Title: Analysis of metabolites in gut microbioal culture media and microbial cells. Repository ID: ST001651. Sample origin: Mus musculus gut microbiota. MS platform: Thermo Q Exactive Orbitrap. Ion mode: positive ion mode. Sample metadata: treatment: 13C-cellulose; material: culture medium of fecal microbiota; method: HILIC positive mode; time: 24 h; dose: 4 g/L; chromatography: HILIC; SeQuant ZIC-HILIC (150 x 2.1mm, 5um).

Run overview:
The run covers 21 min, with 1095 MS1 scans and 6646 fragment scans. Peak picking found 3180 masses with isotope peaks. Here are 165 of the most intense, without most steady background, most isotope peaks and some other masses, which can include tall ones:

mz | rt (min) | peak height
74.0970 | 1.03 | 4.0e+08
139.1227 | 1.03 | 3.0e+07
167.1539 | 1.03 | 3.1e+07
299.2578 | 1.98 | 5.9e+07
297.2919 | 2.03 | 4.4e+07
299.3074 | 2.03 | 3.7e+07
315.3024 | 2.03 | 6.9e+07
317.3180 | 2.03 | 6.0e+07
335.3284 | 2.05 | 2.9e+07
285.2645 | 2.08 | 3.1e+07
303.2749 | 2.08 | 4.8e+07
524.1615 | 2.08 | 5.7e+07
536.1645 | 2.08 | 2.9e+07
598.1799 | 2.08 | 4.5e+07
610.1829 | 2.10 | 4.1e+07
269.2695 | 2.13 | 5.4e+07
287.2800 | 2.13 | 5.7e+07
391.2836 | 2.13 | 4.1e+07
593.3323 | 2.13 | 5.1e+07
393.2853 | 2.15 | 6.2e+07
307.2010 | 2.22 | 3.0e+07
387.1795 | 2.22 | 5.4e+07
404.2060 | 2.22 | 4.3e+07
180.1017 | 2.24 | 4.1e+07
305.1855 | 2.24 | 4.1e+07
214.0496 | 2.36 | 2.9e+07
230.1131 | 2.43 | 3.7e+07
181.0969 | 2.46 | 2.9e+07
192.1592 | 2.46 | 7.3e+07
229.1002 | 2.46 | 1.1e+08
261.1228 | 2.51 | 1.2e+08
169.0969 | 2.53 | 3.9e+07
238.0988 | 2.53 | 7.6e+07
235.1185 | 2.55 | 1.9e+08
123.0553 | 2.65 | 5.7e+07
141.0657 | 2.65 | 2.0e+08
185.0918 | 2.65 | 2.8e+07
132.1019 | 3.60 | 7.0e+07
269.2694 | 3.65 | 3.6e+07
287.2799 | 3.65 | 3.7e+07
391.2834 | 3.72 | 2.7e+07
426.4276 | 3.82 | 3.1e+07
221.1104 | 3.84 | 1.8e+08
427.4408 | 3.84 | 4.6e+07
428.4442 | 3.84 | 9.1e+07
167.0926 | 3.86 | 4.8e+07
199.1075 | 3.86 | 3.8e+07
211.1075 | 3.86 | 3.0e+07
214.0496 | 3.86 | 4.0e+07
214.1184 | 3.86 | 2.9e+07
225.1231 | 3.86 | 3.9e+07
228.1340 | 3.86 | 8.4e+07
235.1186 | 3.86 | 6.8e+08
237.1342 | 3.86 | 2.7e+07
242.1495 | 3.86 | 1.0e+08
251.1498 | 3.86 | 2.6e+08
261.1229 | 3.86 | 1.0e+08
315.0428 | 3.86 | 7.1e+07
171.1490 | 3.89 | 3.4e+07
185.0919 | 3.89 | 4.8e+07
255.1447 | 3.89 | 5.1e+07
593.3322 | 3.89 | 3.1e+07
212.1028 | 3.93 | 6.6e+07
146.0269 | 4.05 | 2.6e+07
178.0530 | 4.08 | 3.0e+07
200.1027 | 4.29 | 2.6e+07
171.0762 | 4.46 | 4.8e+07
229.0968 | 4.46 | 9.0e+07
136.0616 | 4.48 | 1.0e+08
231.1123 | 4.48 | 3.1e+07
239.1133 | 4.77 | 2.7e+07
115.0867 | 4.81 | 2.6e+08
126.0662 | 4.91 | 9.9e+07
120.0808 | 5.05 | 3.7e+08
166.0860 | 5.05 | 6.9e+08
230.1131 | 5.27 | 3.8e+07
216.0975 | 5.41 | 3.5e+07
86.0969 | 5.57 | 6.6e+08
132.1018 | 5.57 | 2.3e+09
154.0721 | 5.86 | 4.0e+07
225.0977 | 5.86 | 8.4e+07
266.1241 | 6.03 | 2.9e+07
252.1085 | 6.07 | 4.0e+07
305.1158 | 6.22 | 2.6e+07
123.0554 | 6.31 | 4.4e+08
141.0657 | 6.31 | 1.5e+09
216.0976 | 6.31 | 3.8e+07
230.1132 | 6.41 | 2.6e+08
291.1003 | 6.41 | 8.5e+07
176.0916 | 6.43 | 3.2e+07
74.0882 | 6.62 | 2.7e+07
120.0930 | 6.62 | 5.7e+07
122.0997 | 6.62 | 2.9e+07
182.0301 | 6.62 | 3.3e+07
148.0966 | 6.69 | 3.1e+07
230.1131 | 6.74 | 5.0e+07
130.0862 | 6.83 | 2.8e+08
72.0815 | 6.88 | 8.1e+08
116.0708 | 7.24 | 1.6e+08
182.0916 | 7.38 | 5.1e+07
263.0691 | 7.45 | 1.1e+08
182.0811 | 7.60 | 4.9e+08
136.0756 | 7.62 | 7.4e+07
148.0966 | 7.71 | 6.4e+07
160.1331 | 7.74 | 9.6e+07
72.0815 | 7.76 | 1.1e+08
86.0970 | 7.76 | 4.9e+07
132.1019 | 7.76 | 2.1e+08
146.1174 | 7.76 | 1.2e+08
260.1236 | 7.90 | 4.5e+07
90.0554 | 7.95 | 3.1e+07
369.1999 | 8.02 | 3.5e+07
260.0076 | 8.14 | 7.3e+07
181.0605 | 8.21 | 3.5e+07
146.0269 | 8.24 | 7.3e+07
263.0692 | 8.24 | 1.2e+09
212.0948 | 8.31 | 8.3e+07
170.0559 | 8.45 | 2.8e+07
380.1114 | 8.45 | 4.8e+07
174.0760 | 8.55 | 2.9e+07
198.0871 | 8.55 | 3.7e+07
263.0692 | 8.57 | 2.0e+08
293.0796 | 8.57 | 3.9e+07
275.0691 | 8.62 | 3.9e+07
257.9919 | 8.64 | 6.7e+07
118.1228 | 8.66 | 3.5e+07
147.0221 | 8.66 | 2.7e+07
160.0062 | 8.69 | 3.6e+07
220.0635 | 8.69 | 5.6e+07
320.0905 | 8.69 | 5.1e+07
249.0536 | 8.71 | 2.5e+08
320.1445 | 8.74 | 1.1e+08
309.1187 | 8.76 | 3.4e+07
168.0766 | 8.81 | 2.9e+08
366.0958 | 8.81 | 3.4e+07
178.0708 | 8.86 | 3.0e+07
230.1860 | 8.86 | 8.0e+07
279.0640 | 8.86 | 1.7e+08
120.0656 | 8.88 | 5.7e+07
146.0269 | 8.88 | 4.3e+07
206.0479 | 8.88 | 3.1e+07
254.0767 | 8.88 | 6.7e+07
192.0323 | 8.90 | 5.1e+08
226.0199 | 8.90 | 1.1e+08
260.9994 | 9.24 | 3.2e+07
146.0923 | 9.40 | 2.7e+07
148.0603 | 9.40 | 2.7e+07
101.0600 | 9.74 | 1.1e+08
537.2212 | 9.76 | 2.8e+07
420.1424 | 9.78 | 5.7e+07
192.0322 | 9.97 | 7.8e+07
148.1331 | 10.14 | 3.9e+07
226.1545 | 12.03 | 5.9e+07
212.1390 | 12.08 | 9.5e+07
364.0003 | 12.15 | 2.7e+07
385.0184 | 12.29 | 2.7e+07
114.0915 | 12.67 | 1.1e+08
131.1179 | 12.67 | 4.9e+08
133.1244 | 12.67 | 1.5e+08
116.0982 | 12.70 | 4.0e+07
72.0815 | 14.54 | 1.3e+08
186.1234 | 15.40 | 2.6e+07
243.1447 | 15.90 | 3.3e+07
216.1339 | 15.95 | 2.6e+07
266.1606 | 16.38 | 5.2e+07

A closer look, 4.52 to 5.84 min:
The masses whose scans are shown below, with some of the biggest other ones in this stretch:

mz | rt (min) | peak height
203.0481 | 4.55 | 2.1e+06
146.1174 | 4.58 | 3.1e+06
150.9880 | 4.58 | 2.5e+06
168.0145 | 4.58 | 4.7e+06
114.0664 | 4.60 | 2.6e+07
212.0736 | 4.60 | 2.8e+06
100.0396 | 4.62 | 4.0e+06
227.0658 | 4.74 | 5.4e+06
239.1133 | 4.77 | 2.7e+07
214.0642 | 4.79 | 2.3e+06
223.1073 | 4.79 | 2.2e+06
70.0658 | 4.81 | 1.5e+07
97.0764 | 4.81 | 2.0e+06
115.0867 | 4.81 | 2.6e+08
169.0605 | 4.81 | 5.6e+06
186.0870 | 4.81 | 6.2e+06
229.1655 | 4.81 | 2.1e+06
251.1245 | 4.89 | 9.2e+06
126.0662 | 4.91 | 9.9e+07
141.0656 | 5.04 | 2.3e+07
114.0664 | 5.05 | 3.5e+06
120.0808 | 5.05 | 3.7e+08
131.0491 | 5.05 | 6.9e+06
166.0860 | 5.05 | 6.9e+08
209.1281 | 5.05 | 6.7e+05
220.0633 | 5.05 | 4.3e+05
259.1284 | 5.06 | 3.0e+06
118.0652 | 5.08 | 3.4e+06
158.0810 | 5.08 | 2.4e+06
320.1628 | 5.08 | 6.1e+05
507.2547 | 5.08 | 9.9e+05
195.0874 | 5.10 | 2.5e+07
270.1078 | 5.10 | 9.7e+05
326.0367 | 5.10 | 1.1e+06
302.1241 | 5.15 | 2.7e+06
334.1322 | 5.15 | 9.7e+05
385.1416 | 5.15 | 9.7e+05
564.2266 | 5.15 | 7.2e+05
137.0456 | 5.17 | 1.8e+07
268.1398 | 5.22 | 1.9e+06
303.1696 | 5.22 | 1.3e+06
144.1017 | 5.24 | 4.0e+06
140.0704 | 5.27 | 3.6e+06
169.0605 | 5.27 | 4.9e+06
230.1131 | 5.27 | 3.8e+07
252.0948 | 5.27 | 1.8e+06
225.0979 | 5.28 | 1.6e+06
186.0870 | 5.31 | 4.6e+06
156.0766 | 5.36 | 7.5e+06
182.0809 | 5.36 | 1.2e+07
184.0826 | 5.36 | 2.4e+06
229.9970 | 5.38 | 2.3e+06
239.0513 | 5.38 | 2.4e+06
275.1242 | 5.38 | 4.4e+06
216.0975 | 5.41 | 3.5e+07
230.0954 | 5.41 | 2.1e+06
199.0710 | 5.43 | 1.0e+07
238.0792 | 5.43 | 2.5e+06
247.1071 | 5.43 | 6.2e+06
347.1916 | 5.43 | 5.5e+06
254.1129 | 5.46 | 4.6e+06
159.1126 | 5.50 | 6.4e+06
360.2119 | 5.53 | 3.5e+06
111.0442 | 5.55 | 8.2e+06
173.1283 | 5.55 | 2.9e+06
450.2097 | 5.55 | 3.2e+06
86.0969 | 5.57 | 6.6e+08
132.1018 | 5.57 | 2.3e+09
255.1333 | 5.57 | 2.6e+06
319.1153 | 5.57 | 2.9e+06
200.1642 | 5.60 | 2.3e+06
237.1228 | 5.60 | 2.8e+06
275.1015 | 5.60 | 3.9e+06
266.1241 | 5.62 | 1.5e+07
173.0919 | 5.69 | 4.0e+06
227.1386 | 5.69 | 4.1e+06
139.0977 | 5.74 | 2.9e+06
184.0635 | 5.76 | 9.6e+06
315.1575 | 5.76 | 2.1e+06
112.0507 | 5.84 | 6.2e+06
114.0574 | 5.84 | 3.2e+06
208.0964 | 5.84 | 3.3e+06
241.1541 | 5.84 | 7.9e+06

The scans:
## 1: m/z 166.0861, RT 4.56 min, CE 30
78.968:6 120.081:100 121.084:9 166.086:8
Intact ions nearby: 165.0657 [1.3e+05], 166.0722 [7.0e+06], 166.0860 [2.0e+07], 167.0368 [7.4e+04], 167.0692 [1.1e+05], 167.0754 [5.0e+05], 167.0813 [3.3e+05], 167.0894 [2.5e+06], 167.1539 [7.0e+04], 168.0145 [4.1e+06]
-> Putatively Phenylalanine (C9H11NO2, [M+H]+): NC(Cc1ccccc1)C(=O)O.
Peaks:
120.081 C8H10N+ (loss of CH2O2)
166.086 C9H12NO2+ (precursor)

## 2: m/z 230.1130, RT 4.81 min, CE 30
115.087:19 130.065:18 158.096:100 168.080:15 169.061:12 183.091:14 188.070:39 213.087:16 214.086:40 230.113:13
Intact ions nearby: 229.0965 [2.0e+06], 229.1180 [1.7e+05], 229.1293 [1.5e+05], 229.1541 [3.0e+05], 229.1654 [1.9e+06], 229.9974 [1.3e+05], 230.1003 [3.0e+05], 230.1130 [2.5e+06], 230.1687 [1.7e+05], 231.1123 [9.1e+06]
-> Ion formula probably C9H16N3O4+. This scan alone may not settle the call. Much of the strong signal is not assigned to this ion.

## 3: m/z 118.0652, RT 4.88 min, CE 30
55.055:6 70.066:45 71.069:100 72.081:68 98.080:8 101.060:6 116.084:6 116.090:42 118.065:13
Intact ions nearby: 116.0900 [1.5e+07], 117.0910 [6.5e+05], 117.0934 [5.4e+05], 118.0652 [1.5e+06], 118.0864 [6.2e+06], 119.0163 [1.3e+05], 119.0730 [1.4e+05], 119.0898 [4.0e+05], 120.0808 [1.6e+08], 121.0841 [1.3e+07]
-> Ion formula probably C8H8N+. This spectrum alone may not be enough to confirm it. Much of the strong signal is not assigned to this ion. The spectrum may be mixed.

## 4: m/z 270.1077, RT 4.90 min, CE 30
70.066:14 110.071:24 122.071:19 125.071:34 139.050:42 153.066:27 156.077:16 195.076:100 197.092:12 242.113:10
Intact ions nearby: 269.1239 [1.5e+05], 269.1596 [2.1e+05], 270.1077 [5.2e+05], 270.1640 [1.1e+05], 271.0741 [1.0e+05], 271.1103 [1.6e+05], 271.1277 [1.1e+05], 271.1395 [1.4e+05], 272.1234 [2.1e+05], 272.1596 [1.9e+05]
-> Losses from the precursor: C2H5NO2 to 195.076. Low-mass fragments fit 156.077 C6H10N3O2+, 139.050 C6H7N2O2+, 122.071 C6H8N3+, 70.066 C4H8N+. Formula: undetermined. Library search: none.

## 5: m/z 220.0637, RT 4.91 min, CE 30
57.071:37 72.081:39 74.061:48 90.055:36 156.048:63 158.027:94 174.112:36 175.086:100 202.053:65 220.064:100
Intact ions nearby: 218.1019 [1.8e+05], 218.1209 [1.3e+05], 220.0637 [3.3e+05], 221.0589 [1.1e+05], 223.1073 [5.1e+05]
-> Ion formula probably C8H14NO4S+.
Candidates for C8H13NO4S [M+H]+, with the chance of each:
CC1=NC2C(OC(CO)C(O)C2O)S1 0.46
not listed 0.54
Peaks:
57.071 C4H9+
72.081 C4H10N+
74.061 C3H8NO+
90.055 C3H8NO2+
156.048 C7H10NOS+ (loss of CH2O2 + H2O)
158.027 C6H8NO2S+ (loss of C2H6O2)
202.053 C8H12NO3S+ (loss of H2O)
220.064 C8H14NO4S+ (precursor)

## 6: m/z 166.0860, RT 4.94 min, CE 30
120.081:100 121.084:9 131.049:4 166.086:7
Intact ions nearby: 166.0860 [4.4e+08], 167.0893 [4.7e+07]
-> Neutral formula C9H11NO2 ([M+H]+); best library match Phenylalanine, SMILES NC(Cc1ccccc1)C(=O)O. Belongs to Organic acids and derivatives / Carboxylic acids and derivatives.
Peaks:
120.081 C8H10N+ (loss of CH2O2)
131.049 C9H7O+ (loss of H2O + NH3)
166.086 C9H12NO2+ (precursor)

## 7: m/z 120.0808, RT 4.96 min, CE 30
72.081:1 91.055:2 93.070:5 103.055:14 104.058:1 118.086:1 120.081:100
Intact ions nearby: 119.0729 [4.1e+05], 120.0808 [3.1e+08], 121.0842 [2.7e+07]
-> This mass peaks at the same time as that of scan 1, whose fragments include this mass, so it may be a piece broken off in the ion source. Without that clue: Ion formula C8H10N+; adduct and structure open. May be an in-source fragment.
Peaks:
91.055 C7H7+ (loss of CH3N)
93.070 C7H9+ (loss of HCN)
103.055 C8H7+ (loss of NH3)
120.081 C8H10N+ (precursor)

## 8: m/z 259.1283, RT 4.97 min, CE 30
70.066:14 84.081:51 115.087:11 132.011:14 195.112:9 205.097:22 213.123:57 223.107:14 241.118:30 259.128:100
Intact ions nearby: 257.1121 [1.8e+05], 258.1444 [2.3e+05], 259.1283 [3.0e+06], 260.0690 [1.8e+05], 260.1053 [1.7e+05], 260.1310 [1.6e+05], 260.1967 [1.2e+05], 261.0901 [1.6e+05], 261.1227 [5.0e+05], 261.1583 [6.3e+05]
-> C11H19N2O5+; most likely C11H18N2O5 as [M+H]+. No structure assigned. Class: Carboxylic acids and derivatives.
Peaks:
70.066 C4H8N+
84.081 C5H10N+
115.087 C5H11N2O+
195.112 C10H15N2O2+ (loss of CH2O2 + H2O)
205.097 C11H13N2O2+ (loss of 3 H2O)
213.123 C10H17N2O3+ (loss of CH2O2)
223.107 C11H15N2O3+ (loss of 2 H2O)
241.118 C11H17N2O4+ (loss of H2O)
259.128 C11H19N2O5+ (precursor)

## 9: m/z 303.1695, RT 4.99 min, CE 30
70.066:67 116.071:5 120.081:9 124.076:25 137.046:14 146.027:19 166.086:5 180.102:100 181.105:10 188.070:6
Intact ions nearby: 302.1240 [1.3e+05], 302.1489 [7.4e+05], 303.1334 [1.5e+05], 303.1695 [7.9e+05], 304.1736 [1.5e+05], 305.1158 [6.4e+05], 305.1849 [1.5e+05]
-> Ion formula probably C17H23N2O3+. This spectrum alone may not be enough to confirm it.
Peaks:
70.066 C4H8N+
116.071 C5H10NO2+
120.081 C8H10N+
124.076 C7H10NO+
166.086 C9H12NO2+
180.102 C10H14NO2+
188.070 C11H10NO2+

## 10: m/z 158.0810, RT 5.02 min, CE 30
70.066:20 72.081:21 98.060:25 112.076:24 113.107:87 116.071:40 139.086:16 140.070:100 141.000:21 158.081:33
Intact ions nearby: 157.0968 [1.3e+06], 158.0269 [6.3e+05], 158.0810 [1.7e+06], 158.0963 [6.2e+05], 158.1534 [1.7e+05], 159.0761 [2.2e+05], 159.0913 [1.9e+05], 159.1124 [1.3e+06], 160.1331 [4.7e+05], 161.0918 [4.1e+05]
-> C7H12NO3+; most likely C7H11NO3 as [M+H]+. No structure assigned.
Peaks:
70.066 C4H8N+ (loss of C3H4O3)
72.081 C4H10N+ (loss of C3H2O3)
98.060 C5H8NO+ (loss of C2H4O2)
112.076 C6H10NO+ (loss of CH2O2)
116.071 C5H10NO2+ (loss of C2H2O)
140.070 C7H10NO2+ (loss of H2O)
158.081 C7H12NO3+ (precursor)

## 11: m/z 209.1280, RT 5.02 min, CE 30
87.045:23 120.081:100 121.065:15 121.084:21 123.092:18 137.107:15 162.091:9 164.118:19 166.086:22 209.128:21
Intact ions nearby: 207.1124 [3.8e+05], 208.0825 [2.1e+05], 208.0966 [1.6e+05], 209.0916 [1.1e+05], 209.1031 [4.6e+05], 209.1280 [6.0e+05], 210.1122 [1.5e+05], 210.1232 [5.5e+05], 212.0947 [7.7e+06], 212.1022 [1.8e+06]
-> Ion formula C11H17N2O2+; adduct and structure open. Another ion of the same compound would help confirm this.
Peaks:
87.045 C4H7O2+
120.081 C8H10N+ (loss of C3H7NO2)
121.065 C8H9O+ (loss of C3H8N2O)
123.092 C7H11N2+ (loss of C4H6O2)
137.107 C8H13N2+ (loss of C3H4O2)
162.091 C10H12NO+ (loss of CH5NO)
166.086 C9H12NO2+ (loss of C2H5N)
209.128 C11H17N2O2+ (precursor)

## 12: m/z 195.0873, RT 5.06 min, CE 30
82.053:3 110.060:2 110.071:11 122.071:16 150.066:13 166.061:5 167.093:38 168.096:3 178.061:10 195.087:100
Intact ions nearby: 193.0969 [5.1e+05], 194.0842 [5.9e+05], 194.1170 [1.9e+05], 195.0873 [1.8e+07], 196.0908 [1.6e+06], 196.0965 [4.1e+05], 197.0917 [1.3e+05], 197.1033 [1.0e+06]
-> Ion formula C8H11N4O2+; adduct and structure open. Class: Carboxylic acids and derivatives.
Peaks:
110.060 C6H8NO+ (loss of C2H3N3O)
110.071 C5H8N3+ (loss of C3H3NO2)
122.071 C6H8N3+ (loss of C2H3NO2)
150.066 C7H8N3O+ (loss of CH3NO)
166.061 C7H8N3O2+ (loss of CH3N)
167.093 C7H11N4O+ (loss of CO)
178.061 C8H8N3O2+ (loss of NH3)
195.087 C8H11N4O2+ (precursor)

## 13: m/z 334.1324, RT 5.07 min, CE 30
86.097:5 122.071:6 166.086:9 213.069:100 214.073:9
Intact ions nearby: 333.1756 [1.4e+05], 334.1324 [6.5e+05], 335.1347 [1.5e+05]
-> Low-mass fragments fit 122.071 C6H8N3+. Formula candidates: C15H20N5O2S+, score 0.16. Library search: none.

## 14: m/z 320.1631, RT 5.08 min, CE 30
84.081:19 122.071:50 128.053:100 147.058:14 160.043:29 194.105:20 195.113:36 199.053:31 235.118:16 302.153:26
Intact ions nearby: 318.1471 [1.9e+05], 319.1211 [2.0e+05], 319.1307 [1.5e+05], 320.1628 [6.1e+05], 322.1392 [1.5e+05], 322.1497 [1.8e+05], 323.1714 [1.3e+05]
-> Losses from the precursor: H2O to 302.153. Formula candidates: C13H26N3O4S+, score 0.73. If right, neutral C13H25N3O4S, [M+H]+. Under C13H26N3O4S+: assigned ions: 302.153 C13H24N3O3S+, 195.113 C10H15N2O2+, 160.043 C6H10NO2S+, 128.053 C6H10NS+, 122.071 C6H8N3+, 84.081 C5H10N+. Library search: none.

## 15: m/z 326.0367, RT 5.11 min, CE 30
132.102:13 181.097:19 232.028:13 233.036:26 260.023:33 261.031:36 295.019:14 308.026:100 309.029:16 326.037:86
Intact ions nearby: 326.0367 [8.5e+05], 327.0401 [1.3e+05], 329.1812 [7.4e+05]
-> [M+H]+ of C11H11N5O3S2, probably Urothion, CSc1c(C(O)CO)sc2nc3nc(N)[nH]c(=O)c3nc12. Class: Pteridines and derivatives.
Candidates for C11H11N5O3S2 [M+H]+, with the chance of each:
Urothion, CSc1c(C(O)CO)sc2nc3nc(N)[nH]c(=O)c3nc12 0.74
not listed 0.26
Peaks:
232.028 C9H6N5OS+ (loss of C2H6O2S)
233.036 C9H7N5OS+•
260.023 C10H6N5O2S+
261.031 C10H7N5O2S+•
295.019 C10H9N5O2S2+•
308.026 C11H10N5O2S2+ (loss of H2O)
326.037 C11H12N5O3S2+ (precursor)

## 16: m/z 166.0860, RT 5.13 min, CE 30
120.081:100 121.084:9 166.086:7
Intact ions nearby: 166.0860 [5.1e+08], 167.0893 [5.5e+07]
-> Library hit: Phenylalanine; C9H11NO2; [M+H]+; NC(Cc1ccccc1)C(=O)O. (Organic acids and derivatives / Carboxylic acids and derivatives).
Peaks:
120.081 C8H10N+ (loss of CH2O2)
166.086 C9H12NO2+ (precursor)

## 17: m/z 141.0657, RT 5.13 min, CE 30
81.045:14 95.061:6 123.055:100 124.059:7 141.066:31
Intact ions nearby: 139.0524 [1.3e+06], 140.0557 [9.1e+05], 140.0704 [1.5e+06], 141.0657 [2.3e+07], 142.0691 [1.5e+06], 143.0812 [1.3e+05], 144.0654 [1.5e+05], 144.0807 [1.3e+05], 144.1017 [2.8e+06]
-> Ion formula C6H9N2O2+; adduct and structure open. Class: Azoles.
Peaks:
81.045 C4H5N2+ (loss of C2H4O2)
95.061 C5H7N2+ (loss of CH2O2)
123.055 C6H7N2O+ (loss of H2O)
141.066 C6H9N2O2+ (precursor)

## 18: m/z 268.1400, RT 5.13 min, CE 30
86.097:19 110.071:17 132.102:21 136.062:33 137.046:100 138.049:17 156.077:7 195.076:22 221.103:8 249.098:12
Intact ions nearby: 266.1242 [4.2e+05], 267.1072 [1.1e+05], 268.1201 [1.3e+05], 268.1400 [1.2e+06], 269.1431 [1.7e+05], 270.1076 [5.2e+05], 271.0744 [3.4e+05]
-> Ion formula probably C11H18N5O3+.
Peaks:
86.097 C5H12N+
110.071 C5H8N3+
132.102 C6H14NO2+
136.062 C5H6N5+
137.046 C5H5N4O+
156.077 C6H10N3O2+
195.076 C9H11N2O3+ (loss of C2H7N3)
221.103 C10H13N4O2+ (loss of CH5NO)

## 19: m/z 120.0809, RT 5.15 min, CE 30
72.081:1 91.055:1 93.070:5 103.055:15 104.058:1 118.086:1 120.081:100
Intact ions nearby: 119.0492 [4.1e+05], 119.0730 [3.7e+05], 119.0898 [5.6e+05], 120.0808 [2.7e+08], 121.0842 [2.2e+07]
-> This mass peaks at the same time as that of scan 1, which has this ion among its fragments, so it may be a piece formed before the scan. Going by this scan only: Ion formula C8H10N+; adduct and structure open. May be an in-source fragment.
Peaks:
91.055 C7H7+ (loss of CH3N)
93.070 C7H9+ (loss of HCN)
103.055 C8H7+ (loss of NH3)
120.081 C8H10N+ (precursor)

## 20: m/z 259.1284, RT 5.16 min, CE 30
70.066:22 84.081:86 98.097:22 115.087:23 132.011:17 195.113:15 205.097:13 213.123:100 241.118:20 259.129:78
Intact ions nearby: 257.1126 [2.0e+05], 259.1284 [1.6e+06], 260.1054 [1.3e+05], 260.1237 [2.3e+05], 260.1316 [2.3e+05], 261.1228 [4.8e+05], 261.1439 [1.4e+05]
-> C11H19N2O5+; most likely C11H18N2O5 as [M+H]+. No structure assigned. Class: Carboxylic acids and derivatives.
Peaks:
70.066 C4H8N+
84.081 C5H10N+
98.097 C6H12N+
115.087 C5H11N2O+
195.113 C10H15N2O2+ (loss of CH2O2 + H2O)
205.097 C11H13N2O2+ (loss of 3 H2O)
213.123 C10H17N2O3+ (loss of CH2O2)
241.118 C11H17N2O4+ (loss of H2O)
259.129 C11H19N2O5+ (precursor)

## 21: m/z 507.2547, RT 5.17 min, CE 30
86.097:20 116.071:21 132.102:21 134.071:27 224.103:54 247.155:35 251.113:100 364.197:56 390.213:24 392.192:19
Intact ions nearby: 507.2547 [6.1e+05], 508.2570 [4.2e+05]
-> Low-mass fragments fit 134.071 C7H8N3+, 116.071 C5H10NO2+, 86.097 C5H12N+. Often a marker: 86.097 (leucine or isoleucine immonium); isomers are possible. Formula: undetermined. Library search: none.

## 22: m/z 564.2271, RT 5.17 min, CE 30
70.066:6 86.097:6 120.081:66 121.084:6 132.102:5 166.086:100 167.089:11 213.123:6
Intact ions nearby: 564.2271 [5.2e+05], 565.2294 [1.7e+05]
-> Low-mass fragments fit 120.081 C8H10N+, 86.097 C5H12N+, 70.066 C4H8N+. Often a marker: 120.081 (phenylalanine immonium); isomers are possible. Formula: undetermined. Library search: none.

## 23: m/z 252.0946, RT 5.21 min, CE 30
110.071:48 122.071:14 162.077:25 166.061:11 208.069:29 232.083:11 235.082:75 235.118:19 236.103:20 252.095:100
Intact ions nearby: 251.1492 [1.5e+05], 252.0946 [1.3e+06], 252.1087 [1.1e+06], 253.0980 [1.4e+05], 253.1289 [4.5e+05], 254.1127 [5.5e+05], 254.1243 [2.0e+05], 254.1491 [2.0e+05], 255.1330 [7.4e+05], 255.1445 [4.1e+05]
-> Ion formula probably C9H15N3NaO4+. Another ion of the same compound would help confirm this.

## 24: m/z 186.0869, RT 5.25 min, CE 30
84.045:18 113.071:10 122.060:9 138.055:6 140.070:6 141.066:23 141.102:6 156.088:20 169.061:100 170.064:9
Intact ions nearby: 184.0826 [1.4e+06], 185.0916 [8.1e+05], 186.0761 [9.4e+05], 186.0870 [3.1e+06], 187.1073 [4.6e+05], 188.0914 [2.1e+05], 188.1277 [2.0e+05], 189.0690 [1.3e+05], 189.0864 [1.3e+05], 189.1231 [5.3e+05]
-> C7H12N3O3+; most likely C7H11N3O3 as [M+H]+. No structure assigned.
Peaks:
84.045 C4H6NO+
113.071 C5H9N2O+ (loss of C2H3NO2)
141.066 C6H9N2O2+ (loss of CH3NO)
169.061 C7H9N2O3+ (loss of NH3)

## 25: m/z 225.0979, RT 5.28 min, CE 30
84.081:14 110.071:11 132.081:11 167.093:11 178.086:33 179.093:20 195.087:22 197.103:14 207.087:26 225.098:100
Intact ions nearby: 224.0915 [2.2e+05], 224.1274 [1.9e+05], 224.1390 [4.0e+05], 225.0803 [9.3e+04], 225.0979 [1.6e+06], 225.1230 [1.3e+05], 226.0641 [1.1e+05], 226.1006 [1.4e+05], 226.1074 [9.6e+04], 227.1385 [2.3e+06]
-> C9H13N4O3+; most likely C9H12N4O3 as [M+H]+. No structure assigned.
Candidates for C9H12N4O3 [M+H]+, with the chance of each:
O=C1NC(Cc2cnc[nH]2)C(=O)NC1CO (in silico) 0.15
not listed 0.85
Peaks:
84.081 C5H10N+
110.071 C5H8N3+
167.093 C7H11N4O+ (loss of C2H2O2)
178.086 C8H10N4O+•
179.093 C8H11N4O+ (loss of CH2O2)
195.087 C8H11N4O2+ (loss of CH2O)
197.103 C8H13N4O2+ (loss of CO)
207.087 C9H11N4O2+ (loss of H2O)
225.098 C9H13N4O3+ (precursor)

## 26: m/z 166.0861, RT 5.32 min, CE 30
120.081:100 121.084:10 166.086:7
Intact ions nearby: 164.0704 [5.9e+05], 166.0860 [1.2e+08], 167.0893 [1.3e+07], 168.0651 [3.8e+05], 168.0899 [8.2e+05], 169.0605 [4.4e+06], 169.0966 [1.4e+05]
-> [M+H]+ of Phenylalanine (C9H11NO2); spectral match. NC(Cc1ccccc1)C(=O)O.
Peaks:
120.081 C8H10N+ (loss of CH2O2)
166.086 C9H12NO2+ (precursor)

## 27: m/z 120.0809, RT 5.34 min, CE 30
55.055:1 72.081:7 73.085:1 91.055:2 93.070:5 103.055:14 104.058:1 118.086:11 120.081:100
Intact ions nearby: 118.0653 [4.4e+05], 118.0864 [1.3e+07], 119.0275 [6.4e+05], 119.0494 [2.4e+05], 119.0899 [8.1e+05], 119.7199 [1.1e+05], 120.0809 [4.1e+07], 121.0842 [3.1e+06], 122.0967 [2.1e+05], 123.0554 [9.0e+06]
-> This mass peaks at the same time as that of scan 1, which has this ion among its fragments, so it may be a piece broken off in the ion source. Going by this scan only: Ion formula C8H10N+; adduct and structure open. May be an in-source fragment.
Peaks:
55.055 C4H7+ (loss of C4H3N)
91.055 C7H7+ (loss of CH3N)
93.070 C7H9+ (loss of HCN)
103.055 C8H7+ (loss of NH3)
120.081 C8H10N+ (precursor)

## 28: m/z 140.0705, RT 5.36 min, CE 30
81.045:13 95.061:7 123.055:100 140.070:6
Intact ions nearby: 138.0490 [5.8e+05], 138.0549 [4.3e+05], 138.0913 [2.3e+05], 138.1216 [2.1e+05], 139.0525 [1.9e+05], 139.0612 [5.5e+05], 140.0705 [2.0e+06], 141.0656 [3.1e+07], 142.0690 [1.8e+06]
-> Ion formula probably C7H10NO2+. Much of the strong signal is not assigned to this ion.

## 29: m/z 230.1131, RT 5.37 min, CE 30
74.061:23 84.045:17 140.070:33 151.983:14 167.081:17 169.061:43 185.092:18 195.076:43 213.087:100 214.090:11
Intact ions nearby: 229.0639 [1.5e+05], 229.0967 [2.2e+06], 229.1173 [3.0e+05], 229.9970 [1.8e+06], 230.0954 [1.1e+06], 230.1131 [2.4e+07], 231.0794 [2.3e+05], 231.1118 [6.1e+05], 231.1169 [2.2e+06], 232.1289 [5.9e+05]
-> Ion formula C9H16N3O4+; adduct and structure open.
Peaks:
74.061 C3H8NO+
84.045 C4H6NO+
140.070 C7H10NO2+ (loss of C2H6N2O2)
167.081 C8H11N2O2+ (loss of CH5NO2)
169.061 C7H9N2O3+ (loss of C2H7NO)
185.092 C8H13N2O3+ (loss of CH3NO)
195.076 C9H11N2O3+ (loss of H2O + NH3)
213.087 C9H13N2O4+ (loss of NH3)

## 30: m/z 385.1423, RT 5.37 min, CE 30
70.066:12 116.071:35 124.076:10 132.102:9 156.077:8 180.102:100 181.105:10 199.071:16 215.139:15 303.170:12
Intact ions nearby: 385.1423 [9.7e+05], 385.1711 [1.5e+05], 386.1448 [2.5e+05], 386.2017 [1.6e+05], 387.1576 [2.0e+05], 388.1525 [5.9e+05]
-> Low-mass fragments fit 156.077 C6H10N3O2+, 116.071 C5H10NO2+, 70.066 C4H8N+. Formula candidates: C17H25N2O6S+, score 0.15. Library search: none.

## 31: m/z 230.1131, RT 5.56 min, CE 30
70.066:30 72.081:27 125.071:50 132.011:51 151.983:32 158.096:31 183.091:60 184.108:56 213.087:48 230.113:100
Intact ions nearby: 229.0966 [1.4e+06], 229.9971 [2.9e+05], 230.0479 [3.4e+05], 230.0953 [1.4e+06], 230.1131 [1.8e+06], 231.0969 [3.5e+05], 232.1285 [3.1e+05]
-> Ion formula probably C9H16N3O4+. The spectrum may be mixed.
Peaks:
70.066 C4H8N+
72.081 C4H10N+
125.071 C6H9N2O+
184.108 C8H14N3O2+ (loss of CH2O2)
213.087 C9H13N2O4+ (loss of NH3)
230.113 C9H16N3O4+ (precursor)

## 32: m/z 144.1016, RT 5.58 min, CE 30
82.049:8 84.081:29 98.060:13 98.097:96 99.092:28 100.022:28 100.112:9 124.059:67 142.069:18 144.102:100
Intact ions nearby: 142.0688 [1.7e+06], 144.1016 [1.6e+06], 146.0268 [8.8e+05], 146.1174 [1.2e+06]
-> Ion formula C7H14NO2+; adduct and structure open.

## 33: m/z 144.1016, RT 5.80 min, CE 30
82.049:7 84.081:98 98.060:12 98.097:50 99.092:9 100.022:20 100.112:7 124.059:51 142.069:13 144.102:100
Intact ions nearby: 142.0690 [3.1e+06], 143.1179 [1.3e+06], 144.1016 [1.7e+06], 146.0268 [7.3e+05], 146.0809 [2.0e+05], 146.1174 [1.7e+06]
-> Ion formula C7H14NO2+; adduct and structure open.
Peaks:
84.081 C5H10N+ (loss of C2H4O2)
98.060 C5H8NO+ (loss of C2H6O)
98.097 C6H12N+ (loss of CH2O2)
100.112 C6H14N+ (loss of CO2)
144.102 C7H14NO2+ (precursor)

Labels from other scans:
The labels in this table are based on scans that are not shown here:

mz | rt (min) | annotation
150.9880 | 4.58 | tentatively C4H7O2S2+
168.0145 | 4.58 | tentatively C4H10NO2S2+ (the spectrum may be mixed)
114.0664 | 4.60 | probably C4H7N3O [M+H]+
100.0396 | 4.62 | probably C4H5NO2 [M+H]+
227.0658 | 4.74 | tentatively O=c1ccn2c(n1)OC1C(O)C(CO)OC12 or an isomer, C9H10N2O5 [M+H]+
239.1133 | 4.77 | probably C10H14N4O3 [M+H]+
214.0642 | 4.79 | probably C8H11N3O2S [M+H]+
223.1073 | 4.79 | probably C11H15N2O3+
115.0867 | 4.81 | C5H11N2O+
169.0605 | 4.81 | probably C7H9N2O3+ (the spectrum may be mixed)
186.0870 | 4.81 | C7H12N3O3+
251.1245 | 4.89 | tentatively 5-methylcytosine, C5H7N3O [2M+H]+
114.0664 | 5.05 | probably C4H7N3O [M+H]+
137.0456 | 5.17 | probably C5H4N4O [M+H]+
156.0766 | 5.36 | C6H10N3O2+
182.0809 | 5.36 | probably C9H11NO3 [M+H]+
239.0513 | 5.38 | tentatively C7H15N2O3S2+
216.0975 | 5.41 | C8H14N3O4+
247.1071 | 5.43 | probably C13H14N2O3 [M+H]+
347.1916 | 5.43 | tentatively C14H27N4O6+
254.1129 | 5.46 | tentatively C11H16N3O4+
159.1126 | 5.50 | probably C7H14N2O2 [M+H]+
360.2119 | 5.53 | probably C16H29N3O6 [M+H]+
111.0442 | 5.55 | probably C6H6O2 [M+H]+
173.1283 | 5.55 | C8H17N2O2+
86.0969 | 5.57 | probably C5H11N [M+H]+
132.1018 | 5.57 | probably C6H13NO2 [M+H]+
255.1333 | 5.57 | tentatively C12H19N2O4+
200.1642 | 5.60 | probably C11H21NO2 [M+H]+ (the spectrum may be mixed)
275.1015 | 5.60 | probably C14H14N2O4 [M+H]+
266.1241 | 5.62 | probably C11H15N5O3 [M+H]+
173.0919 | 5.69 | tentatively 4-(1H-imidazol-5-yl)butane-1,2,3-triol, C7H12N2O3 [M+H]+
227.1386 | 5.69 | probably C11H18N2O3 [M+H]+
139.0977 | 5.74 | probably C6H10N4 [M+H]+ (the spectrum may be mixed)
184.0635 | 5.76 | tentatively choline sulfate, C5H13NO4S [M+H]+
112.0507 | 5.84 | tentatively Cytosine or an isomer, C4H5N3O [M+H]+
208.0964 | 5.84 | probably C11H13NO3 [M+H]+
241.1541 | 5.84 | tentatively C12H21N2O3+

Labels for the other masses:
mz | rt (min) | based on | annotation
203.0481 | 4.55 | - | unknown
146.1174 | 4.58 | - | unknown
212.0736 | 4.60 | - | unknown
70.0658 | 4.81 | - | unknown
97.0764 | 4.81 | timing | probably [M+H-H2O]+ of the molecule that gives 115.0867 (C5H10N2O)
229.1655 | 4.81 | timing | probably [2M+H]+ of the molecule that gives 115.0867 (C5H10N2O)
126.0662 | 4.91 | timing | probably [M+H]+ of the molecule that gives 251.1245 (tentatively 5-methylcytosine)
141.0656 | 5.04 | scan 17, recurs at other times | C6H9N2O2+ (perhaps background, or a peak's tail)
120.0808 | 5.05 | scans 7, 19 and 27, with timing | C8H10N+, probably an in-source fragment of the molecule that gives 166.0860 (putatively Phenylalanine)
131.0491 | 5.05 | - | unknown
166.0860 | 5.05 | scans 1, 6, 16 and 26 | putatively Phenylalanine, C9H11NO2 [M+H]+
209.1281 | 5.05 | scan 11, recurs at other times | probably C11H17N2O2+ (perhaps background, or a peak's tail)
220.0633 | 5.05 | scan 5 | tentatively C8H14NO4S+
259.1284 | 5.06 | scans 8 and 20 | probably C11H18N2O5 [M+H]+
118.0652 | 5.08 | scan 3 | tentatively C8H8N+ (the spectrum may be mixed)
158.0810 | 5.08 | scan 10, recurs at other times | probably C7H11NO3 [M+H]+ (perhaps background, or a peak's tail)
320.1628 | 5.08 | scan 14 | unknown
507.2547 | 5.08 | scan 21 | unknown
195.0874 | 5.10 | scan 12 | C8H11N4O2+
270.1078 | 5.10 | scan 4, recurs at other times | unknown (perhaps background, or a peak's tail)
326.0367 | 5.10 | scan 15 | likely Urothion, C11H11N5O3S2 [M+H]+
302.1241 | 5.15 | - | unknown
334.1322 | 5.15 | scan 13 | unknown
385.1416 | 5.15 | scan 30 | unknown
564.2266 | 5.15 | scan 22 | unknown
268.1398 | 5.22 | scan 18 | tentatively C11H18N5O3+
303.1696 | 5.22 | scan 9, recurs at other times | tentatively C17H23N2O3+ (perhaps background, or a peak's tail)
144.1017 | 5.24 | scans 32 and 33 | probably C7H14NO2+
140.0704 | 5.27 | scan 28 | tentatively C7H10NO2+ (the spectrum may be mixed)
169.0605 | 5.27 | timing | probably [M+H-NH3]+ of the molecule that gives 186.0870 (C7H11N3O3)
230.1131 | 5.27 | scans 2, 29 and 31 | tentatively C9H16N3O4+ (the spectrum may be mixed)
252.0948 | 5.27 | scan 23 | tentatively C9H15N3NaO4+
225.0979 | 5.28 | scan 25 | probably C9H12N4O3 [M+H]+
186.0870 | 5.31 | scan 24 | probably C7H11N3O3 [M+H]+
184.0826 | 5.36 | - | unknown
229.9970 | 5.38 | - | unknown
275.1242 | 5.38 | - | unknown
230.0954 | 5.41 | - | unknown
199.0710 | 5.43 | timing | probably [M+H-NH3]+ of the molecule that gives 216.0975 (C8H13N3O4)
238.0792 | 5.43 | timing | probably [M+Na]+ of the molecule that gives 216.0975 (C8H13N3O4)
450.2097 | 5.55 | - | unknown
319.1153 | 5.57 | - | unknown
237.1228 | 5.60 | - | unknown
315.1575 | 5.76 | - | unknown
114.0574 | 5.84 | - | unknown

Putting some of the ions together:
- At 4.81 min, 3 masses probably come from one molecule, C5H10N2O: 115.0867 [M+H]+, 97.0764 [M+H-H2O]+ and 229.1655 [2M+H]+.
- At 4.89 min, 2 masses probably come from one molecule, tentatively 5-methylcytosine (C5H7N3O): 251.1245 [2M+H]+ and 126.0662 [M+H]+.
- At 5.05 min, 2 masses probably come from one molecule, putatively Phenylalanine (C9H11NO2): 166.0860 [M+H]+ and 120.0808 fragment.
- At 5.31 min, 2 masses probably come from one molecule, C7H11N3O3: 186.0870 [M+H]+ and 169.0605 [M+H-NH3]+.
- At 5.41 min, 3 masses probably come from one molecule, C8H13N3O4: 216.0975 [M+H]+, 238.0792 [M+Na]+ and 199.0710 [M+H-NH3]+.